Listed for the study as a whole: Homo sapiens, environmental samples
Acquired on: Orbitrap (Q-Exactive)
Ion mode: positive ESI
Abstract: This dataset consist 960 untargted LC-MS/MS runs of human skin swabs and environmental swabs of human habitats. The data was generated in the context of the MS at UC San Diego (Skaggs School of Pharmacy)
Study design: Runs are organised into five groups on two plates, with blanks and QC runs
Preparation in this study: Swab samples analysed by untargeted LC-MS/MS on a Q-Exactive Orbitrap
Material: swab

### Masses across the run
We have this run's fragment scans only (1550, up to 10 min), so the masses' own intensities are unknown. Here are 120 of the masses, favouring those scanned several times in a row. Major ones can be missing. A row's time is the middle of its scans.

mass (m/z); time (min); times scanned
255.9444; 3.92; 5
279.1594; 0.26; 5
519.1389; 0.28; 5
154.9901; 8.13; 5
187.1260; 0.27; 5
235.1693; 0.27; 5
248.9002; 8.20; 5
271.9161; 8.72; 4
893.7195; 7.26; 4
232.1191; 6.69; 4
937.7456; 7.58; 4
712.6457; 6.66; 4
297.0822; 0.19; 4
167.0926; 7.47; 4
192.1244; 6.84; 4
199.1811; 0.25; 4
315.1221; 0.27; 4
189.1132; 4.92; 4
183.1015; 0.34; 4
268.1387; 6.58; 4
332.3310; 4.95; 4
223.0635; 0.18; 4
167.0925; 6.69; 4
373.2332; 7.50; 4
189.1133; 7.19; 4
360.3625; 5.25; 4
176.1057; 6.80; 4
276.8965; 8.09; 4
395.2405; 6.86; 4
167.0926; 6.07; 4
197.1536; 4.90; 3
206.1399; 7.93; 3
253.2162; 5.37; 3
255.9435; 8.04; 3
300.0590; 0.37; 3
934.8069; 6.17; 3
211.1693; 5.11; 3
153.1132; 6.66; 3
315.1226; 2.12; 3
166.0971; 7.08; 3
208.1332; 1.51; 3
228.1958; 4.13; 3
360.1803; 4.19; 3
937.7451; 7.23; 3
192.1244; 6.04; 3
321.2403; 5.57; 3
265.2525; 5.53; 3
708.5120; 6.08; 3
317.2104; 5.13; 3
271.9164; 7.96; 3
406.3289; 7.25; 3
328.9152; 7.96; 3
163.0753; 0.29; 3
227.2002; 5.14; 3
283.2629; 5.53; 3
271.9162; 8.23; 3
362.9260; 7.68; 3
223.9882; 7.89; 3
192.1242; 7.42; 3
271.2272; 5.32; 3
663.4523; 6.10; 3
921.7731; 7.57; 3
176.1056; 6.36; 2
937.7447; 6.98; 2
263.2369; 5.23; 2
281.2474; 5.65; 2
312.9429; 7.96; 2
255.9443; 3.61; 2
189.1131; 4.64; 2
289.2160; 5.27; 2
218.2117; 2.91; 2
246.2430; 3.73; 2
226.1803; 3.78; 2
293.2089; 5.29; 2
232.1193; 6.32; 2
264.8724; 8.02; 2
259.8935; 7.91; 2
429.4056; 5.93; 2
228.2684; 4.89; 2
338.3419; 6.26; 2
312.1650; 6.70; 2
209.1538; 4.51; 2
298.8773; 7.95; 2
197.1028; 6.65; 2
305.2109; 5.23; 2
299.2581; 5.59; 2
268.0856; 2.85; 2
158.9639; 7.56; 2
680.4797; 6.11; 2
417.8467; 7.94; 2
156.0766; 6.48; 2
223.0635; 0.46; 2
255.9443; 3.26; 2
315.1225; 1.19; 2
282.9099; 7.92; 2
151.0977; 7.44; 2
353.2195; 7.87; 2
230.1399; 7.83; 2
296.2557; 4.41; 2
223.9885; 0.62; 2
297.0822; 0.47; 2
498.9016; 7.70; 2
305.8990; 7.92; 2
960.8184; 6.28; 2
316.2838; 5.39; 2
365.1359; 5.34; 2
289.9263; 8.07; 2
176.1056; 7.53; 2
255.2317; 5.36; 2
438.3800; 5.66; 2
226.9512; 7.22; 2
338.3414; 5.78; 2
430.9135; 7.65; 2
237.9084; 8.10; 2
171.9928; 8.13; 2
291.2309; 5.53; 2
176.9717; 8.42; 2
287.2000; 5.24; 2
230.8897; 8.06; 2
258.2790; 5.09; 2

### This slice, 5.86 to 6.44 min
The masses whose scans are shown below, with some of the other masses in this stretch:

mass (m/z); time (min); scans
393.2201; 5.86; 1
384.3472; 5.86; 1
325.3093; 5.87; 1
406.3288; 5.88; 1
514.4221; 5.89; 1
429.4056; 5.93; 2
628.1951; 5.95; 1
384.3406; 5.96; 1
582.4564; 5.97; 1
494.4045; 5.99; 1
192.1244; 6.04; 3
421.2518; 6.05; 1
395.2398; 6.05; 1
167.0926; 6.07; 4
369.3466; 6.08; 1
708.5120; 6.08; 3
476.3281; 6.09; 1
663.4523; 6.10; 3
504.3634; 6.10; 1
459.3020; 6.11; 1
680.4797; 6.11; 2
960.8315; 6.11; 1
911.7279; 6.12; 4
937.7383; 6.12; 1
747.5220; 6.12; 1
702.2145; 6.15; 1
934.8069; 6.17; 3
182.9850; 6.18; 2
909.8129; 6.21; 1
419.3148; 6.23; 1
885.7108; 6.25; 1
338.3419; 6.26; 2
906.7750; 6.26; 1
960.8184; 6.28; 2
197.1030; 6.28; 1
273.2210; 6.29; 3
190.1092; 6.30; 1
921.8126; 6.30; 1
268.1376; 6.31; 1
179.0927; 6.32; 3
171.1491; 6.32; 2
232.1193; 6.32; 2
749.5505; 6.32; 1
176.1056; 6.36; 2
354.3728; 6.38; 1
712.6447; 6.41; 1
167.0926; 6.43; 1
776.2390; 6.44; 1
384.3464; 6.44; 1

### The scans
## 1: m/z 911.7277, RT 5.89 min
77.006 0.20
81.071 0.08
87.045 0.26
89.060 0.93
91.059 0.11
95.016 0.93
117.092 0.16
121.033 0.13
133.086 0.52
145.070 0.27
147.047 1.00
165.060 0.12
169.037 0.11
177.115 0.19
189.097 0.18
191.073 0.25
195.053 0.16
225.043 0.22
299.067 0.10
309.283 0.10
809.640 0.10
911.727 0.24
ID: Low-mass fragments fit 117.092 C6H13O2+, 89.060 C4H9O2+, 87.045 C4H7O2+. Possible markers: 89.060 (polyethylene glycol unit).

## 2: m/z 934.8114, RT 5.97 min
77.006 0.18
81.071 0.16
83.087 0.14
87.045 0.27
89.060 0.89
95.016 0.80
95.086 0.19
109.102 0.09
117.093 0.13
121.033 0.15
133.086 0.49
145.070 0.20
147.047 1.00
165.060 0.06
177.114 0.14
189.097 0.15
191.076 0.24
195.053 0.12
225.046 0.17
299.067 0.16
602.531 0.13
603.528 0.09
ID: Tentative composition C57H108NO8+. A better scan would help confirm this.

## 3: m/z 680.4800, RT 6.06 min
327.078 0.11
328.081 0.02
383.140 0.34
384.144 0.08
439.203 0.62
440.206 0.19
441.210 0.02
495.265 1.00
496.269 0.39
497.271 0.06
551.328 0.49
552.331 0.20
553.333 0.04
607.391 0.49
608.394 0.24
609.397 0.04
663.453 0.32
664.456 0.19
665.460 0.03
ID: [M+NH4]+ of C42H63O4P, probably Tris(2,4-di-tert-butylphenyl)phosphate, CC(C)(C)c1ccc(OP(=O)(Oc2ccc(C(C)(C)C)cc2C(C)(C)C)Oc2ccc(C(C)(C)C)cc2C(C)(C)C)c(C(C)(C)C)c1. Confidence 0.86. Class: Organic phosphoric acids and derivatives.
Candidates for C42H63O4P [M+NH4]+, with the chance of each: Tris(2,4-di-tert-butylphenyl)phosphate, CC(C)(C)c1ccc(OP(=O)(Oc2ccc(C(C)(C)C)cc2C(C)(C)C)Oc2ccc(C(C)(C)C)cc2C(C)(C)C)c(C(C)(C)C)c1: 86%; something else: 14%
Annotated peaks: 327.078 = C18H16O4P+; 383.140 = C22H24O4P+; 439.203 = C26H32O4P+; 495.265 = C30H40O4P+; 551.328 = C34H48O4P+; 607.391 = C38H56O4P+ (C4H11N lost); 663.453 = C42H64O4P+ (NH3 lost)

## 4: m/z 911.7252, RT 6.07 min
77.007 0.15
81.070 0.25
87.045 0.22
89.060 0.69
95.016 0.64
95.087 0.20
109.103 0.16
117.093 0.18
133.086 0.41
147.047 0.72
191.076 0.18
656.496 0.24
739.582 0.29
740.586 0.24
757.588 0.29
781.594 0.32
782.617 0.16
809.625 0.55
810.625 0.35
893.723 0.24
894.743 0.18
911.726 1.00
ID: Low-mass fragments fit 89.060 C4H9O2+, 81.070 C6H9+. Possible markers: 89.060 (polyethylene glycol unit).

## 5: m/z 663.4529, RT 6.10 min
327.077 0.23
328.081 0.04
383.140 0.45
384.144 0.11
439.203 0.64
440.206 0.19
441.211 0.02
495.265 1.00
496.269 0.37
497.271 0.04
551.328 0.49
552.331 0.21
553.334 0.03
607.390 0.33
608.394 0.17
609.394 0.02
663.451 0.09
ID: Elutes with scan 3, and the two masses fit one molecule, C42H63O4P, as [M+NH4]+ there and [M+H]+ here. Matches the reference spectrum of Tris(2,4-di-tert-butylphenyl)phosphate. Formula C42H63O4P, ion [M+H]+, structure CC(C)(C)c1ccc(OP(=O)(Oc2ccc(C(C)(C)C)cc2C(C)(C)C)Oc2ccc(C(C)(C)C)cc2C(C)(C)C)c(C(C)(C)C)c1. (Organic acids and derivatives / Organic phosphoric acids and derivatives).
Annotated peaks: 327.077 = C18H16O4P+; 383.140 = C22H24O4P+; 439.203 = C26H32O4P+; 495.265 = C30H40O4P+; 551.328 = C34H48O4P+; 607.390 = C38H56O4P+ (C4H8 lost); 663.451 = precursor

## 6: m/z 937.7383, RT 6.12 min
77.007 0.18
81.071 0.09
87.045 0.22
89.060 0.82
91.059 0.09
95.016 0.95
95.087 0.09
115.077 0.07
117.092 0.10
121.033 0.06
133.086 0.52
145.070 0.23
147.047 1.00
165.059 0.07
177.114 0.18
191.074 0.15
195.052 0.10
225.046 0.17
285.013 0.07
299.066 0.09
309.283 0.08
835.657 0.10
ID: Low-mass fragments fit 89.060 C4H9O2+, 81.071 C6H9+. Possible markers: 89.060 (polyethylene glycol unit).

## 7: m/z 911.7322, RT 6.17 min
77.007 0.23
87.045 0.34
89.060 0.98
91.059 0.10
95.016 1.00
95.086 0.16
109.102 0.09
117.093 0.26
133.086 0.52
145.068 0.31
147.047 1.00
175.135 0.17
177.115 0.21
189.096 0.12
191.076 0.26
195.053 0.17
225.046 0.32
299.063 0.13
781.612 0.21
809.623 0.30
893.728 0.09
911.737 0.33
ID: Tentative composition C55H100NaO8+. This ion alone may not settle the call. Some main peaks are unassigned, so the spectrum may be mixed.

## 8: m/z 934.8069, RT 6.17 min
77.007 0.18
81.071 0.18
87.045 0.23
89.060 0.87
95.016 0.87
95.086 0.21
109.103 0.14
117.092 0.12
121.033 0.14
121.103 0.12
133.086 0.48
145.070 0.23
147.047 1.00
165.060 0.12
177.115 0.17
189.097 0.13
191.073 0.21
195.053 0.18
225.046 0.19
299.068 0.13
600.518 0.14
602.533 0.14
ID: Tentative composition C57H108NO8+. A better scan would help confirm this.

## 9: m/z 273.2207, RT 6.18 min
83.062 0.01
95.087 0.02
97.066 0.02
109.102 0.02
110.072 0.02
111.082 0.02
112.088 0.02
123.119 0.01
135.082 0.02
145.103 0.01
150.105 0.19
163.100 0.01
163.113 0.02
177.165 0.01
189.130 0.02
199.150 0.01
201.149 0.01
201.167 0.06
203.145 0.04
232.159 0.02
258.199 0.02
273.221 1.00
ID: C19H29O+; most likely C19H28O as [M+H]+. No structure assigned. Confidence 0.73.
Annotated peaks: 95.087 = C7H11+; 97.066 = C6H9O+; 109.102 = C8H13+; 111.082 = C7H11O+; 150.105 = C10H14O+•; 163.113 = C11H15O+; 177.165 = C13H21+ (C6H8O lost); 203.145 = C14H19O+ (C5H10 lost); 273.221 = precursor

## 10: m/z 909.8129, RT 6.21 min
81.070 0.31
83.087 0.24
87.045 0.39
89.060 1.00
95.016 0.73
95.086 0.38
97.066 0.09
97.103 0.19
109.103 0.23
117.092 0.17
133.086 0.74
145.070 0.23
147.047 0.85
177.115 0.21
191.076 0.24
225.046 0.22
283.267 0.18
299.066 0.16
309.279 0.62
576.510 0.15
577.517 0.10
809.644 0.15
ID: Tentative composition C56H109O8+.

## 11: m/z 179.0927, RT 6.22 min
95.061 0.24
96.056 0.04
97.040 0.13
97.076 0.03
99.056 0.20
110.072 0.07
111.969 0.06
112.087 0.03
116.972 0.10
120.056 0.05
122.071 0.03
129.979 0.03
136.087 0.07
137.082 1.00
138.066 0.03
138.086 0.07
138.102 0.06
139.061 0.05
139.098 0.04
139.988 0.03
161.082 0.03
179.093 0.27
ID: C8H11N4O+; most likely C8H10N4O as [M+H]+. No structure assigned. Confidence 0.83.
Annotated peaks: 95.061 = C5H7N2+ (C3H4N2O lost); 96.056 = C4H6N3+ (C4H5NO lost); 97.040 = C4H5N2O+ (C4H6N2 lost); 99.056 = C4H7N2O+ (C4H4N2 lost); 110.072 = C5H8N3+ (C3H3NO lost); 120.056 = C6H6N3+ (C2H5NO lost); 136.087 = C7H10N3+ (HNCO lost); 137.082 = C6H9N4+ (C2H2O lost); 139.061 = C5H7N4O+ (C3H4 lost); 179.093 = precursor

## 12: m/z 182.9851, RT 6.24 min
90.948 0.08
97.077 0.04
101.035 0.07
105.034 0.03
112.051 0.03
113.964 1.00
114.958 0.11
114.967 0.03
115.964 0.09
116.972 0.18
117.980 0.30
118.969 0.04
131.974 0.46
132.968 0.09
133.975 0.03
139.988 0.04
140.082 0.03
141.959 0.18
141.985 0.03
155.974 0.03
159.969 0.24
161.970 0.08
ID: Likely inorganic or metal-containing ion. Confidence 0.80.

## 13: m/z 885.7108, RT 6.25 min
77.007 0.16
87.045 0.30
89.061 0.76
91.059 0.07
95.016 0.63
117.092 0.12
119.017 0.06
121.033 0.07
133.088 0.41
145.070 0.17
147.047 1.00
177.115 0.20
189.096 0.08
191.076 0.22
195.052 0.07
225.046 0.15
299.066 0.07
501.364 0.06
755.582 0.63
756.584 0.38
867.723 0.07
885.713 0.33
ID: Tentative composition C53H98NaO8+. This ion alone may not settle the call. Some main peaks are unassigned, so the spectrum may be mixed.

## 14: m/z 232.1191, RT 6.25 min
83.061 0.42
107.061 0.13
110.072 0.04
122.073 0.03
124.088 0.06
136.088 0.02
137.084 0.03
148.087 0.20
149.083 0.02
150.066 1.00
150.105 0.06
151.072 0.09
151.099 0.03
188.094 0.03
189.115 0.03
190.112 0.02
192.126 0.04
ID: Tentative composition C11H14N5O+. This ion alone may not settle the call. Confidence 0.85.
Annotated peaks: 83.061 = C4H7N2+; 107.061 = C6H7N2+; 148.087 = C8H10N3+ (C3H4N2O lost); 150.066 = C7H8N3O+ (C4H6N2 lost)

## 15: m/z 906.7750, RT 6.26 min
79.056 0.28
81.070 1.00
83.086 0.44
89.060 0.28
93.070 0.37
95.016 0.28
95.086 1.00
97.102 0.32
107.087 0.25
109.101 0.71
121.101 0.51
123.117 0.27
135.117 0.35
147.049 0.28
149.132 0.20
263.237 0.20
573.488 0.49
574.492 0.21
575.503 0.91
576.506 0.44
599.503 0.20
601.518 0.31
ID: Tentative composition C55H104NO8+. Confidence 0.54.
Annotated peaks: 81.070 = C6H9+; 83.086 = C6H11+; 93.070 = C7H9+; 95.086 = C7H11+; 97.102 = C7H13+; 109.101 = C8H13+; 121.101 = C9H13+; 123.117 = C9H15+; 135.117 = C10H15+; 149.132 = C11H17+; 263.237 = C18H31O+; 573.488 = C37H65O4+; 575.503 = C37H67O4+; 601.518 = C39H69O4+

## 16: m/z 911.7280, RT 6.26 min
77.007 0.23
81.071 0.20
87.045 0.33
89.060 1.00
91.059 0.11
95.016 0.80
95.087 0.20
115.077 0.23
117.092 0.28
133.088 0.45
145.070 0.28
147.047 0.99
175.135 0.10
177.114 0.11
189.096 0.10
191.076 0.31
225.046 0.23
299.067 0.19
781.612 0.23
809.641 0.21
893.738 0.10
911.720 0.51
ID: Low-mass fragments fit 89.060 C4H9O2+. Possible markers: 89.060 (polyethylene glycol unit).

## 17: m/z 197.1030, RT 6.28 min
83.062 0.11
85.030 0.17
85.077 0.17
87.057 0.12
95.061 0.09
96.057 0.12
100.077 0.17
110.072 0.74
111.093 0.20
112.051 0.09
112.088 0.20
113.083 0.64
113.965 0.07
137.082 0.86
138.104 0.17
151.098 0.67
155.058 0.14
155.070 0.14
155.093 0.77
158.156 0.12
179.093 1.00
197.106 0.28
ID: C8H13N4O2+; most likely C8H12N4O2 as [M+H]+. No structure assigned. Confidence 0.86.
Annotated peaks: 83.062 = C4H7N2+; 95.061 = C5H7N2+; 110.072 = C5H8N3+ (C3H5NO2 lost); 112.051 = C4H6N3O+ (C4H7NO lost); 113.083 = C4H9N4+ (C4H4O2 lost); 137.082 = C6H9N4+ (C2H4O2 lost); 151.098 = C7H11N4+ (CH2O2 lost); 155.070 = C6H9N3O2+•; 155.093 = C6H11N4O+ (C2H2O lost); 179.093 = C8H11N4O+ (H2O lost); 197.106 = precursor

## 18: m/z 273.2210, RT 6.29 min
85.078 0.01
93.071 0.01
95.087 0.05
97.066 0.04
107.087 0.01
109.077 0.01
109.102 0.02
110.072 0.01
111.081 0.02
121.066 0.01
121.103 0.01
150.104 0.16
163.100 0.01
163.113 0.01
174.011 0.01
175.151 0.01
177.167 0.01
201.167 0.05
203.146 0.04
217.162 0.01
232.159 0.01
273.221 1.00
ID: Tentative composition C19H29O+. A better scan would help confirm this. Confidence 0.84.
Annotated peaks: 97.066 = C6H9O+; 109.102 = C8H13+; 111.081 = C7H11O+; 150.104 = C10H14O+•; 163.113 = C11H15O+; 273.221 = precursor

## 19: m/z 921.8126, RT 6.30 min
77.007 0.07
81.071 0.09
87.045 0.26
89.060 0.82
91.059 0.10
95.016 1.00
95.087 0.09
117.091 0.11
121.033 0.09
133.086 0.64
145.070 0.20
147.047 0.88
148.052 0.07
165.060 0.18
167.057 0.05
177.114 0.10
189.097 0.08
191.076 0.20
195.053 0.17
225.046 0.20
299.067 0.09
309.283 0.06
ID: Low-mass fragments fit 117.091 C6H13O2+, 89.060 C4H9O2+. Possible markers: 89.060 (polyethylene glycol unit).

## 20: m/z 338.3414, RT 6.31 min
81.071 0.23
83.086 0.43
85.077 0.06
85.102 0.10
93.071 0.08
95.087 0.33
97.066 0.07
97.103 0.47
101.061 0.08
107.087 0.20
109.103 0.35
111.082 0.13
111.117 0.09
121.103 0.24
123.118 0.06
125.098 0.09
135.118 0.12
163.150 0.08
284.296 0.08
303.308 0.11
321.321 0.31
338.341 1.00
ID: A weak lead: FA 22:1 amide, C22H43NO, [M+H]+.

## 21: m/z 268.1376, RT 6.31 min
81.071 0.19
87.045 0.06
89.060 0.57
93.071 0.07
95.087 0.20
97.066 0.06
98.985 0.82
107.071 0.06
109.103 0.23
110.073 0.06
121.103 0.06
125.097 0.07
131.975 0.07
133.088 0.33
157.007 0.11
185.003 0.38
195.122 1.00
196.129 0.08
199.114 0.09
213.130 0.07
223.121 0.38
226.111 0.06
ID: Tentative composition C10H22NO7+. This spectrum alone may not be enough to confirm it.

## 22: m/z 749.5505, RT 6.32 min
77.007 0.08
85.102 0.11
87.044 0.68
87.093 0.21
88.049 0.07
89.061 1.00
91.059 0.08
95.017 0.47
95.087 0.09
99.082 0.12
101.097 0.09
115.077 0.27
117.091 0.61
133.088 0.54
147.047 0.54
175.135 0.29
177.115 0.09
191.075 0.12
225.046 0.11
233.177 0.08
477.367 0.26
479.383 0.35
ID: Low-mass fragments fit 117.091 C6H13O2+, 101.097 C6H13O+, 87.044 C4H7O2+.

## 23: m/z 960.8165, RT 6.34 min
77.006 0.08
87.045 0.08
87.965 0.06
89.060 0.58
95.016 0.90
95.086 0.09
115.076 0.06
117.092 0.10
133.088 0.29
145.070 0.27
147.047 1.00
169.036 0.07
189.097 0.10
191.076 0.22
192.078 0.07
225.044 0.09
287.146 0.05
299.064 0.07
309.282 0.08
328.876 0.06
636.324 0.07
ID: Low-mass fragments fit 115.076 C6H11O2+, 95.086 C7H11+, 89.060 C4H9O2+, 87.045 C4H7O2+. Possible markers: 89.060 (polyethylene glycol unit).

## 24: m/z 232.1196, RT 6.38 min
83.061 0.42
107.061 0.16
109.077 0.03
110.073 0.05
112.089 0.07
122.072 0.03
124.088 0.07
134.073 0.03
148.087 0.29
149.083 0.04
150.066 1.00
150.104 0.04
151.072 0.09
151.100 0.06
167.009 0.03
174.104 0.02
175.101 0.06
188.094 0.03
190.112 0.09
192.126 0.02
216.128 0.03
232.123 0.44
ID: Tentative composition C11H14N5O+. This ion alone may not settle the call. Confidence 0.87.
Annotated peaks: 83.061 = C4H7N2+; 107.061 = C6H7N2+; 148.087 = C8H10N3+ (C3H4N2O lost); 149.083 = C7H9N4+ (C4H5NO lost); 150.066 = C7H8N3O+ (C4H6N2 lost); 150.104 = C8H12N3+ (C3H2N2O lost)

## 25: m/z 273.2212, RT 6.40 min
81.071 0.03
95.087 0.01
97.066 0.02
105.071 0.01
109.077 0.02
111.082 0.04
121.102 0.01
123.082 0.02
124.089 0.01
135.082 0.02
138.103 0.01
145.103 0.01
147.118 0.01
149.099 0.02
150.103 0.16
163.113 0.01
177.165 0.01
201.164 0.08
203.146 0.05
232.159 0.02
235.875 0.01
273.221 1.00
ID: C19H29O+; most likely C19H28O as [M+H]+. No structure assigned.

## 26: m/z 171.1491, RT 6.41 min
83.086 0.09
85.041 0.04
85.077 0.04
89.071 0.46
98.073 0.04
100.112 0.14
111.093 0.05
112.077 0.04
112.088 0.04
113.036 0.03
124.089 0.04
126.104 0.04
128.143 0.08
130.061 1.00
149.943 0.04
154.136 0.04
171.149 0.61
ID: Tentative composition C9H19N2O+.

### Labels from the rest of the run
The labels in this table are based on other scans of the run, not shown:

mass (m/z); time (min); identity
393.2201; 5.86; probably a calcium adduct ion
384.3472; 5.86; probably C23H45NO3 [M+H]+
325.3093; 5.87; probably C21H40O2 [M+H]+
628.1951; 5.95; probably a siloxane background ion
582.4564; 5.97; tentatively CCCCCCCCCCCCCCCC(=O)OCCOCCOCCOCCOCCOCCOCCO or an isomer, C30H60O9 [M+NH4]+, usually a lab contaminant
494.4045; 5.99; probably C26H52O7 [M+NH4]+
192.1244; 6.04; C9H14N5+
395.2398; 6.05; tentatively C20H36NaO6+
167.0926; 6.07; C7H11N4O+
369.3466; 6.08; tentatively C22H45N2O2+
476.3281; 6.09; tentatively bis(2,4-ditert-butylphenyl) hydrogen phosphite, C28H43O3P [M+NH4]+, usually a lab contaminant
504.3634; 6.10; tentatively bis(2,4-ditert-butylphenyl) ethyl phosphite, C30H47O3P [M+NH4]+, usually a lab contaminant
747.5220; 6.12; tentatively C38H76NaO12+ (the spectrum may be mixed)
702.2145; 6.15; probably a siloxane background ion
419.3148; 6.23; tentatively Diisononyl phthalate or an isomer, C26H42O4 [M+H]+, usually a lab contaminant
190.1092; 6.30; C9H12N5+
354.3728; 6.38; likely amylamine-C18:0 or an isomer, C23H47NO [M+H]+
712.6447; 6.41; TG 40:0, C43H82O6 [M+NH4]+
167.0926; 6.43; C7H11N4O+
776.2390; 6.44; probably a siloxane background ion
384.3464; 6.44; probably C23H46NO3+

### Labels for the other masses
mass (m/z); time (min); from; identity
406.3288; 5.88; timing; probably [M+Na]+ of the molecule that gives 384.3472 (C23H45NO3)
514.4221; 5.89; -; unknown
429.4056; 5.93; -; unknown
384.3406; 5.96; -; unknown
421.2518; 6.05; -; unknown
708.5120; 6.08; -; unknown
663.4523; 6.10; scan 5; putatively Tris(2,4-di-tert-butylphenyl)phosphate, C42H63O4P [M+H]+, usually a lab contaminant
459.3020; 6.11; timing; probably [M+H]+ of the molecule that gives 476.3281 (C28H43O3P), usually a lab contaminant
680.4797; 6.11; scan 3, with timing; probably [M+NH4]+ of the molecule that gives 663.4523 (putatively Tris(2,4-di-tert-butylphenyl)phosphate), usually a lab contaminant
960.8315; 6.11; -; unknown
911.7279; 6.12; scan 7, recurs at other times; tentatively C55H100NaO8+ (the spectrum may be mixed) (perhaps background, or a peak's tail)
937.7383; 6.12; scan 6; unknown
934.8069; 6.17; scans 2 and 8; tentatively C57H108NO8+
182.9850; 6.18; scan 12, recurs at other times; probably an inorganic or metal-containing ion (perhaps background, or a peak's tail)
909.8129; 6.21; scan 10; tentatively C56H109O8+
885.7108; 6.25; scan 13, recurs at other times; tentatively C53H98NaO8+ (the spectrum may be mixed) (perhaps background, or a peak's tail)
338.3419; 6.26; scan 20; tentatively FA 22:1 amide, C22H43NO [M+H]+, usually a lab contaminant
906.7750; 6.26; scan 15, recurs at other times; tentatively C55H104NO8+ (perhaps background, or a peak's tail)
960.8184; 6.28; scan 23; unknown
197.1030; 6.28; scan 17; probably C8H12N4O2 [M+H]+
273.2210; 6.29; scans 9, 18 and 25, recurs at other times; probably C19H28O [M+H]+ (perhaps background, or a peak's tail)
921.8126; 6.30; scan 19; unknown
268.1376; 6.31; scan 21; tentatively C10H22NO7+
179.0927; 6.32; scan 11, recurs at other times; probably C8H10N4O [M+H]+ (perhaps background, or a peak's tail)
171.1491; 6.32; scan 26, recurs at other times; tentatively C9H19N2O+ (perhaps background, or a peak's tail)
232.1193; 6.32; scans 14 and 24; tentatively C11H14N5O+
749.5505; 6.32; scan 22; unknown
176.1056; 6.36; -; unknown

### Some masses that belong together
- At 5.86 min, 2 masses probably come from one molecule, C23H45NO3: 384.3472 [M+H]+ and 406.3288 [M+Na]+.
- At 6.09 min, 2 masses probably come from one molecule, tentatively bis(2,4-ditert-butylphenyl) hydrogen phosphite (C28H43O3P), usually a lab contaminant: 476.3281 [M+NH4]+ and 459.3020 [M+H]+.
- At 6.10 min, 2 masses probably come from one molecule, putatively Tris(2,4-di-tert-butylphenyl)phosphate (C42H63O4P), usually a lab contaminant: 663.4523 [M+H]+ and 680.4797 [M+NH4]+.